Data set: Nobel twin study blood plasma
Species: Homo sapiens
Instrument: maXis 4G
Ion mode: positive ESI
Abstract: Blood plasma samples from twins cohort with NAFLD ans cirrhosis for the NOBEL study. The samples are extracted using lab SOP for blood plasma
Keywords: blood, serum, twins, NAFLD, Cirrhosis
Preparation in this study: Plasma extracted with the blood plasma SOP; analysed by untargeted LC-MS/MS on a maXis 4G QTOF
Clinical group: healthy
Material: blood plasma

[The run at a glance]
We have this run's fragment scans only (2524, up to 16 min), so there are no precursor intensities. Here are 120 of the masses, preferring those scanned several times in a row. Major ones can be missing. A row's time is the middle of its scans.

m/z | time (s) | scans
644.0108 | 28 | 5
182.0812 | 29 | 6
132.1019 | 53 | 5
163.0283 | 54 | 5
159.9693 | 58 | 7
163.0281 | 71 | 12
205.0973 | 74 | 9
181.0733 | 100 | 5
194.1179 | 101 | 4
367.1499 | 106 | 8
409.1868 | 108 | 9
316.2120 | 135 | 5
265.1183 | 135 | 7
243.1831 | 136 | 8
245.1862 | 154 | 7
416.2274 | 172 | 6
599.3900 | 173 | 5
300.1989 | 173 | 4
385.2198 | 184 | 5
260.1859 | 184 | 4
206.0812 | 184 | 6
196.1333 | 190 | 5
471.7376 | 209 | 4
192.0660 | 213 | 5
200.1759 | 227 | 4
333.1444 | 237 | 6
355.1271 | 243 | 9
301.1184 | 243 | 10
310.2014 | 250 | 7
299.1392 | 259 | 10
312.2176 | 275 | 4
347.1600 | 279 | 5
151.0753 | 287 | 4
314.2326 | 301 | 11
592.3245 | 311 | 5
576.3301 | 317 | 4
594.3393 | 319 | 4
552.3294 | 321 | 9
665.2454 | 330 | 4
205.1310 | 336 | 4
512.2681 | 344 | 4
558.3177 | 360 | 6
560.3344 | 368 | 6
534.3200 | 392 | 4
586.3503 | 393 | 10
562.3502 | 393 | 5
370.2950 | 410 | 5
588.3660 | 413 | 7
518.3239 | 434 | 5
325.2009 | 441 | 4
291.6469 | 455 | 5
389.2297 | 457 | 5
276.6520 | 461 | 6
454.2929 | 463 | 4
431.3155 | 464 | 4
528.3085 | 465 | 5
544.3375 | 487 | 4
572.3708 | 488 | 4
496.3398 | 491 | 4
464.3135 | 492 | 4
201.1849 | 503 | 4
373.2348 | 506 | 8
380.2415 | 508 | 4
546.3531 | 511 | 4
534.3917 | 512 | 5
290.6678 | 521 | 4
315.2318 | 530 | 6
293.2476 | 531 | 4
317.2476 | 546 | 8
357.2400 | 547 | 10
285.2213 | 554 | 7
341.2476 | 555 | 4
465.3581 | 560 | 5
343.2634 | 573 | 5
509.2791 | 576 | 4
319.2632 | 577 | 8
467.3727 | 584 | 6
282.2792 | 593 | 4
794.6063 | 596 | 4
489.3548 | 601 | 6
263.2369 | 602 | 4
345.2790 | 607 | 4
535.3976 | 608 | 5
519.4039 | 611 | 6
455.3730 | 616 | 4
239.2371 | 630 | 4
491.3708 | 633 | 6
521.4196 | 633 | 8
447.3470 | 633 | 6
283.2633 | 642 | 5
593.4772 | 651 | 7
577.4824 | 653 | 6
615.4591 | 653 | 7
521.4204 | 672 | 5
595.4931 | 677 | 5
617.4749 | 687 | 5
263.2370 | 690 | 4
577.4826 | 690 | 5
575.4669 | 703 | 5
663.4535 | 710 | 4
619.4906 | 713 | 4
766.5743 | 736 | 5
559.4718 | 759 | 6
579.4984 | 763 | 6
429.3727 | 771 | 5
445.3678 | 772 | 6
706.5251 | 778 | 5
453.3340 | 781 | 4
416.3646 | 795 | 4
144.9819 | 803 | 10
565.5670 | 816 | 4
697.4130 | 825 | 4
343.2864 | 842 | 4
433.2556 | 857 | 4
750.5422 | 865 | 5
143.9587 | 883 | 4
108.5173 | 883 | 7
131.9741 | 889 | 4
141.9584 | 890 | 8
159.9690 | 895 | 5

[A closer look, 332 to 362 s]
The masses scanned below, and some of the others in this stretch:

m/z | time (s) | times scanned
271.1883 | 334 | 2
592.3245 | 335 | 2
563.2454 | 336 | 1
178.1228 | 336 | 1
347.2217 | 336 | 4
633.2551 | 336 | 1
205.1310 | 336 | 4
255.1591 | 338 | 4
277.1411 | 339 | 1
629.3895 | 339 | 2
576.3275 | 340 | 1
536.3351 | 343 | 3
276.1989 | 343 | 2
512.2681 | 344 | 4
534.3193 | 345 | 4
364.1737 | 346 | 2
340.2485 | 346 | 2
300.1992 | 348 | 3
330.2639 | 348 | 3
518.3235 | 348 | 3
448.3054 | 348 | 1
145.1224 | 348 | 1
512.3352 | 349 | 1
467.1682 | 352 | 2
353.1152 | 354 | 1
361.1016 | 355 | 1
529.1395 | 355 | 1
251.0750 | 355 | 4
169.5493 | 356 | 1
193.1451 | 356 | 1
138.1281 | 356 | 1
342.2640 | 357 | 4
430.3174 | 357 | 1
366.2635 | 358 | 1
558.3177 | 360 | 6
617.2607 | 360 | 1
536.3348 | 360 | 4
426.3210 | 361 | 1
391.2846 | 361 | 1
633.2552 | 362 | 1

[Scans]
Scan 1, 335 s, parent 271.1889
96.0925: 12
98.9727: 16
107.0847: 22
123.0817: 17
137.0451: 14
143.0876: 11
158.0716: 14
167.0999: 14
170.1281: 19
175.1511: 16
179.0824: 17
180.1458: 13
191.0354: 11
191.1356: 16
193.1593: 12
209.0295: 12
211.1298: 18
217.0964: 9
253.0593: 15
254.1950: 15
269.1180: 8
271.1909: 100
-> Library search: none. No formula scored well. By mass alone: 170.1281 C8H16N3O+.

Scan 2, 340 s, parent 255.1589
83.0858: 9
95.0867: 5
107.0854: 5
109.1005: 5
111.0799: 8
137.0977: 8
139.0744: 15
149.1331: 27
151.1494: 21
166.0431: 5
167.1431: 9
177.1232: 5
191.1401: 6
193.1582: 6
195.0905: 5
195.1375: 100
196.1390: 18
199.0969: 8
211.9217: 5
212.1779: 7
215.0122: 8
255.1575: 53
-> Tentative composition C14H23O4+.
Annotated peaks:
  255.1575 = C14H23O4+ precursor
  199.0969 = C10H15O4+ (C4H8 lost)
  195.1375 = C12H19O2+ (C2H4O2 lost)
  193.1582 = C13H21O+ (CH2O3 lost)
  167.1431 = C11H19O+ (C3H4O3 lost)
  149.1331 = C11H17+
  139.0744 = C8H11O2+
  111.0799 = C7H11O+
  109.1005 = C8H13+
  107.0854 = C8H11+
  83.0858 = C6H11+

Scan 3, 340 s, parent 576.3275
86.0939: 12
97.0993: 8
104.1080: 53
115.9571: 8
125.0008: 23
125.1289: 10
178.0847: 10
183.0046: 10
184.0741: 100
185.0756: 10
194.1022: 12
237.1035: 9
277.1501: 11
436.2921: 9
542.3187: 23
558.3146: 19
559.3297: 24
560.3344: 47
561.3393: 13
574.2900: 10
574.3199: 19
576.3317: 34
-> Tentative composition C26H52NNaO9P+.

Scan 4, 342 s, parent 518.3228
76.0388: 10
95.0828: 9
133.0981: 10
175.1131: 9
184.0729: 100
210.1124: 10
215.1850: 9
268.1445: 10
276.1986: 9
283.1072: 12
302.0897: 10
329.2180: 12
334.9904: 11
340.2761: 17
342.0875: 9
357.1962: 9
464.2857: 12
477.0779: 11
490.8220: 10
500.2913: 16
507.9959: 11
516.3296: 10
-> Tentative composition C26H49NO7P+. This scan alone may not settle the call.
Annotated peaks:
  210.1124 = C11H16NO3+
  184.0729 = C5H15NO4P+
  76.0388 = C2H6NO2+

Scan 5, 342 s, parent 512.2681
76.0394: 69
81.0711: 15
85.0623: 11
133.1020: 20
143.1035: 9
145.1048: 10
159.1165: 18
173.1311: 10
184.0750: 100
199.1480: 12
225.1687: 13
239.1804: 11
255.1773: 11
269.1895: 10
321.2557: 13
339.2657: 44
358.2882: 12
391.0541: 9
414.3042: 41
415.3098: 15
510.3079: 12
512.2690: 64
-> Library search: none. No formula scored well. By mass alone: 159.1165 C12H15+, 76.0394 C2H6NO2+.

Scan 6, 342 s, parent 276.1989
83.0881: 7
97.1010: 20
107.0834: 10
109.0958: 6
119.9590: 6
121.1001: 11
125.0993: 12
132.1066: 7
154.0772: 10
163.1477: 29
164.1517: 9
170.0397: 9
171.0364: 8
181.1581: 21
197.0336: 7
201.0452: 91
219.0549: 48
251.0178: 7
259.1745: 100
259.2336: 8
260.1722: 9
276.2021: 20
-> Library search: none. No formula scored well. By mass alone: 97.1010 C7H13+.

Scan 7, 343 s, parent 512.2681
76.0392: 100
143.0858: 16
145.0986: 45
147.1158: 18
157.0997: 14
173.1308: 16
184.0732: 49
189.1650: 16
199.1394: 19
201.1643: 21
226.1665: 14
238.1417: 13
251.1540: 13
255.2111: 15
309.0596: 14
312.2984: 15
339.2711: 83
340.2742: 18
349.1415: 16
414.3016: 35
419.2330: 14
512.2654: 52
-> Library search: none. No formula scored well. By mass alone: 143.0858 C11H11+, 76.0392 C2H6NO2+.

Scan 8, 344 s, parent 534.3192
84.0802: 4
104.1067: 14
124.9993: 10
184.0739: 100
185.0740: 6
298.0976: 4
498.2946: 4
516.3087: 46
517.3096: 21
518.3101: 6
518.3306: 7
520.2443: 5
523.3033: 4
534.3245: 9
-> A weak lead: PC 18:2, C26H48NO8P, [M+H]+. This scan alone may not settle the call.
Annotated peaks:
  534.3245 = C26H49NO8P+ precursor
  516.3087 = C26H47NO7P+ (H2O lost)
  184.0739 = C5H15NO4P+
  124.9993 = C2H6O4P+
  104.1067 = C5H14NO+
  84.0802 = C5H10N+

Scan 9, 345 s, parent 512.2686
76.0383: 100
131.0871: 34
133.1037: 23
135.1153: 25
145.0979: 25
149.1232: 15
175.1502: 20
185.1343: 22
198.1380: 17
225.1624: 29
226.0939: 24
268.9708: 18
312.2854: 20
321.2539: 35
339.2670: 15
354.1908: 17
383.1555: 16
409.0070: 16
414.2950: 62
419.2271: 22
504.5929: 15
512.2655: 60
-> Tentative composition C26H42NO7S+. This scan alone may not settle the call.

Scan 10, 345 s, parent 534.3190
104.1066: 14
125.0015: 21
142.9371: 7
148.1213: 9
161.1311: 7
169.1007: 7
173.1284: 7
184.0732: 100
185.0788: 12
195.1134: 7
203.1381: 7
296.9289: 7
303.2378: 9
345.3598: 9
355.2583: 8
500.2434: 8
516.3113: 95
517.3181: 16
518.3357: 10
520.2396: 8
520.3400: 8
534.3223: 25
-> A weak lead: PC 18:2, C26H48NO8P, [M+H]+.
Annotated peaks:
  534.3223 = C26H49NO8P+ precursor
  195.1134 = C8H20O3P+
  184.0732 = C5H15NO4P+
  169.1007 = C13H13+
  104.1066 = C5H14NO+

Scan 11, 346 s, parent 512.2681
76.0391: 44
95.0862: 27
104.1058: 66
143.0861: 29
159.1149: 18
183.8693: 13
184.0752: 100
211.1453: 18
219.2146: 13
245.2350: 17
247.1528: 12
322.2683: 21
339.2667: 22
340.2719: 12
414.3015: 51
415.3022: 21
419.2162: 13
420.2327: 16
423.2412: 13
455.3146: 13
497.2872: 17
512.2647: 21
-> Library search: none. No formula scored well. By mass alone: 76.0391 C2H6NO2+.

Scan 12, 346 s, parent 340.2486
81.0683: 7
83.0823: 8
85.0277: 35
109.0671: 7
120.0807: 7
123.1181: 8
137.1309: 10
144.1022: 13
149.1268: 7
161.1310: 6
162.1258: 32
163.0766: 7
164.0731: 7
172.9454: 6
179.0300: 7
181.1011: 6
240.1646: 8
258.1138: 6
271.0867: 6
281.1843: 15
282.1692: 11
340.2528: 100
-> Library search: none. No formula scored well. By mass alone: 144.1022 C7H14NO2+, 120.0807 C8H10N+. Often a marker: 120.0807 (phenylalanine immonium); isomers are possible.

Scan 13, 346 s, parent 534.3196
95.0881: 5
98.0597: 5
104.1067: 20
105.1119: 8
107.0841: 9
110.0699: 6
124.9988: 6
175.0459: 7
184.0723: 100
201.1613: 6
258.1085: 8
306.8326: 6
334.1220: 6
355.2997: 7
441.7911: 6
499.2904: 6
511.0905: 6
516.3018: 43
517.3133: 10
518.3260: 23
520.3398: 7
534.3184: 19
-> A weak lead: PC 18:2, C26H48NO8P, [M+H]+.
Annotated peaks:
  534.3184 = C26H49NO8P+ precursor
  355.2997 = C25H39O+
  184.0723 = C5H15NO4P+
  124.9988 = C2H6O4P+
  104.1067 = C5H14NO+
  98.0597 = C5H8NO+

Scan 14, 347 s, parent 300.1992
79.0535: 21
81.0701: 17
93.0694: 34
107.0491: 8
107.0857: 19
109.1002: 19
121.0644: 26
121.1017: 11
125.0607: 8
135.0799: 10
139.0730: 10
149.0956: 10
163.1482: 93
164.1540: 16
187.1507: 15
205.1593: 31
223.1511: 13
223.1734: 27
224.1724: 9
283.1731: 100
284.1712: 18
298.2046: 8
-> Composition C16H30NO2S+; not identified further. This scan alone may not settle the call.
Annotated peaks:
  283.1731 = C16H27O2S+ (NH3 lost)
  223.1511 = C14H23S+ (C2H7NO2 lost)
  205.1593 = C14H21O+
  187.1507 = C11H23S+
  163.1482 = C12H19+
  149.0956 = C10H13O+
  135.0799 = C9H11O+
  121.1017 = C9H13+
  121.0644 = C8H9O+
  109.1002 = C8H13+
  107.0857 = C8H11+
  107.0491 = C7H7O+
  93.0694 = C7H9+
  81.0701 = C6H9+
  79.0535 = C6H7+

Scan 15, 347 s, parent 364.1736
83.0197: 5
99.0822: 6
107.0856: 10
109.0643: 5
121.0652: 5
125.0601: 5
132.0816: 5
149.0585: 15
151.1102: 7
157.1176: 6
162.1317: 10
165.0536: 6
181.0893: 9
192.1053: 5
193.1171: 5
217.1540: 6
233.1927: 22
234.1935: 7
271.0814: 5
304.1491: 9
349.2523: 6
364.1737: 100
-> Tentative composition C17H27NNaO6+. This ion alone may not settle the call.

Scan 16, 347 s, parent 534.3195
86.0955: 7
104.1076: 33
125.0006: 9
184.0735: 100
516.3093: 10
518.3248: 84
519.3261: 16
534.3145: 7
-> A weak lead: PC 18:2, C26H48NO8P, [M+H]+.
Annotated peaks:
  534.3145 = C26H49NO8P+ precursor
  516.3093 = C26H47NO7P+ (H2O lost)
  184.0735 = C5H15NO4P+
  125.0006 = C2H6O4P+
  104.1076 = C5H14NO+
  86.0955 = C5H12N+

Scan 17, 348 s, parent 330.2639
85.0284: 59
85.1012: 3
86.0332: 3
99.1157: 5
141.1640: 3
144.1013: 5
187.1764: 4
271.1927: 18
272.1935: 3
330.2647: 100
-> Composition C18H36NO4+; not identified further. This scan alone may not settle the call.
Annotated peaks:
  330.2647 = C18H36NO4+ precursor
  144.1013 = C7H14NO2+
  141.1640 = C10H21+
  99.1157 = C7H15+
  85.1012 = C6H13+
  85.0284 = C4H5O2+

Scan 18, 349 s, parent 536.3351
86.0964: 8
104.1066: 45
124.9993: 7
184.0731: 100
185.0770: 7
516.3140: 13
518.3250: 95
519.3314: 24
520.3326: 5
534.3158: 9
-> Ion C26H51NO8P+, likely [M+H]+ of C26H50NO8P; structure open. Class: Glycerophospholipids.
Annotated peaks:
  518.3250 = C26H49NO7P+ (H2O lost)
  184.0731 = C5H15NO4P+
  124.9993 = C2H6O4P+
  104.1066 = C5H14NO+
  86.0964 = C5H12N+

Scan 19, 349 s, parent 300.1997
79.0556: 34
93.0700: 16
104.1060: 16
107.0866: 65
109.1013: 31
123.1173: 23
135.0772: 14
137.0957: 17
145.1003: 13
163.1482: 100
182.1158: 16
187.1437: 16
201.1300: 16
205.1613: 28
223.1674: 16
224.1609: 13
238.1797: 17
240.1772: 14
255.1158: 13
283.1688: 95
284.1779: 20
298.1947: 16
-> Tentative composition C16H30NO2S+. This scan alone may not settle the call.

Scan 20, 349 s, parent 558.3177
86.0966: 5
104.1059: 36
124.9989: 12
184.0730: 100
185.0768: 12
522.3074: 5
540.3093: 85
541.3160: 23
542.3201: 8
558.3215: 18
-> Ion C28H49NO8P+, likely [M+H]+ of C28H48NO8P; structure open.
Annotated peaks:
  541.3160 = C28H48NO7P+•
  540.3093 = C28H47NO7P+ (H2O lost)
  184.0730 = C5H15NO4P+
  124.9989 = C2H6O4P+
  104.1059 = C5H14NO+
  86.0966 = C5H12N+

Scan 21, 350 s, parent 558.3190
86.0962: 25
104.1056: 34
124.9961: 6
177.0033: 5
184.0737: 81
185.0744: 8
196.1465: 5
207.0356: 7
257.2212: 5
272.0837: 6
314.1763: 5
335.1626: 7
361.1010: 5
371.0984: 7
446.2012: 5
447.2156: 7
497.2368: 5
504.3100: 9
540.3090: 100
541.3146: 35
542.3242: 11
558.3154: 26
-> Ion C28H49NO8P+, likely [M+H]+ of C28H48NO8P; structure open.
Annotated peaks:
  558.3154 = C28H49NO8P+ precursor
  540.3090 = C28H47NO7P+ (H2O lost)
  335.1626 = C15H28O6P+
  184.0737 = C5H15NO4P+
  86.0962 = C5H12N+

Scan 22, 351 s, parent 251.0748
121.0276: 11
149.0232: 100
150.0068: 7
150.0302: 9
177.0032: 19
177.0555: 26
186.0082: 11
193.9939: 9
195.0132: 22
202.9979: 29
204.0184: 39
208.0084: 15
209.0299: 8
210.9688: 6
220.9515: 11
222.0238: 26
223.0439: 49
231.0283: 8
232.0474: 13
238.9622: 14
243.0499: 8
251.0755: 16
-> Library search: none. No formula scored well. Precursor loses C2H4 to 223.0439, C4H8 to 195.0132.

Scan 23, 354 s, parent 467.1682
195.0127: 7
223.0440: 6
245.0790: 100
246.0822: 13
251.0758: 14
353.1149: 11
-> Likely metal adduct ion.

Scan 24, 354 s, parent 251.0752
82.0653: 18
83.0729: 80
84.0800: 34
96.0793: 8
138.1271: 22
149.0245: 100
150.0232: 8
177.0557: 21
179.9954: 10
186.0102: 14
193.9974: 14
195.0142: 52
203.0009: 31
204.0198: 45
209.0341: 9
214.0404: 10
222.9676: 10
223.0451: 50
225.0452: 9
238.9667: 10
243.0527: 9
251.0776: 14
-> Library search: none. No formula scored well.

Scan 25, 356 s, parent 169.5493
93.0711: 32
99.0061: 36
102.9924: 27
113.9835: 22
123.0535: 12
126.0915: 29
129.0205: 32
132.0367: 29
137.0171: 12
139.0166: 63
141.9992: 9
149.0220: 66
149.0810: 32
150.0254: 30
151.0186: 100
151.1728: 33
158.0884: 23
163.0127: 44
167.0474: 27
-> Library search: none. No formula scored well.

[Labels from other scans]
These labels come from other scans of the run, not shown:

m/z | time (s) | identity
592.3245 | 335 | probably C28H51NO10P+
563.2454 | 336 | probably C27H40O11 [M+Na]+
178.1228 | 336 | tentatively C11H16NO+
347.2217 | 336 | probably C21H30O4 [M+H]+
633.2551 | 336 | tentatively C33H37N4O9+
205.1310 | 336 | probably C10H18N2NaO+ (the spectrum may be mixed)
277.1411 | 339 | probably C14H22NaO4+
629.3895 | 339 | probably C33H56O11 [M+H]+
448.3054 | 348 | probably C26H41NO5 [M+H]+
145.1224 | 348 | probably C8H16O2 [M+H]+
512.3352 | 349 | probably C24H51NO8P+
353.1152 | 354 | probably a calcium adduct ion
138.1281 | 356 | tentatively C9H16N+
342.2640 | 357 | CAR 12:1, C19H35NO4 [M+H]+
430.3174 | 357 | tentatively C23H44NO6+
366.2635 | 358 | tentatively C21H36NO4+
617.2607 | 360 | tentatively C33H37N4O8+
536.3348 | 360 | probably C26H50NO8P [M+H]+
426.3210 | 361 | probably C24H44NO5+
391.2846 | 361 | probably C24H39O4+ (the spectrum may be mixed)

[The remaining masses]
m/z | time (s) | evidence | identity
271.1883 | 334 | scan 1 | unknown
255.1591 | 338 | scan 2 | tentatively C14H23O4+
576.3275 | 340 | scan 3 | tentatively C26H52NNaO9P+
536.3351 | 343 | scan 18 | probably C26H50NO8P [M+H]+
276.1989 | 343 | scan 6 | unknown
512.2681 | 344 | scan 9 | tentatively C26H42NO7S+
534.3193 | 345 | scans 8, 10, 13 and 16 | tentatively PC 18:2, C26H48NO8P [M+H]+
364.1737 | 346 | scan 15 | tentatively C17H27NNaO6+
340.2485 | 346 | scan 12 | unknown
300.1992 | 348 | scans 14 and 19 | probably C16H30NO2S+
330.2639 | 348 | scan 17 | probably C18H36NO4+
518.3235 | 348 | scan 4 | tentatively C26H49NO7P+
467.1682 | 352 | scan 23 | probably a metal adduct ion
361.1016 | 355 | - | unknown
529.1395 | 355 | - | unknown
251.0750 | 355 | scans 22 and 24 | unknown
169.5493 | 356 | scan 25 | unknown
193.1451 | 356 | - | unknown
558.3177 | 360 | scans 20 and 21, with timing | probably C28H48NO8P [M+H]+, though it may just be [M+Na]+ of the molecule that gives 536.3348 (C26H50NO8P)
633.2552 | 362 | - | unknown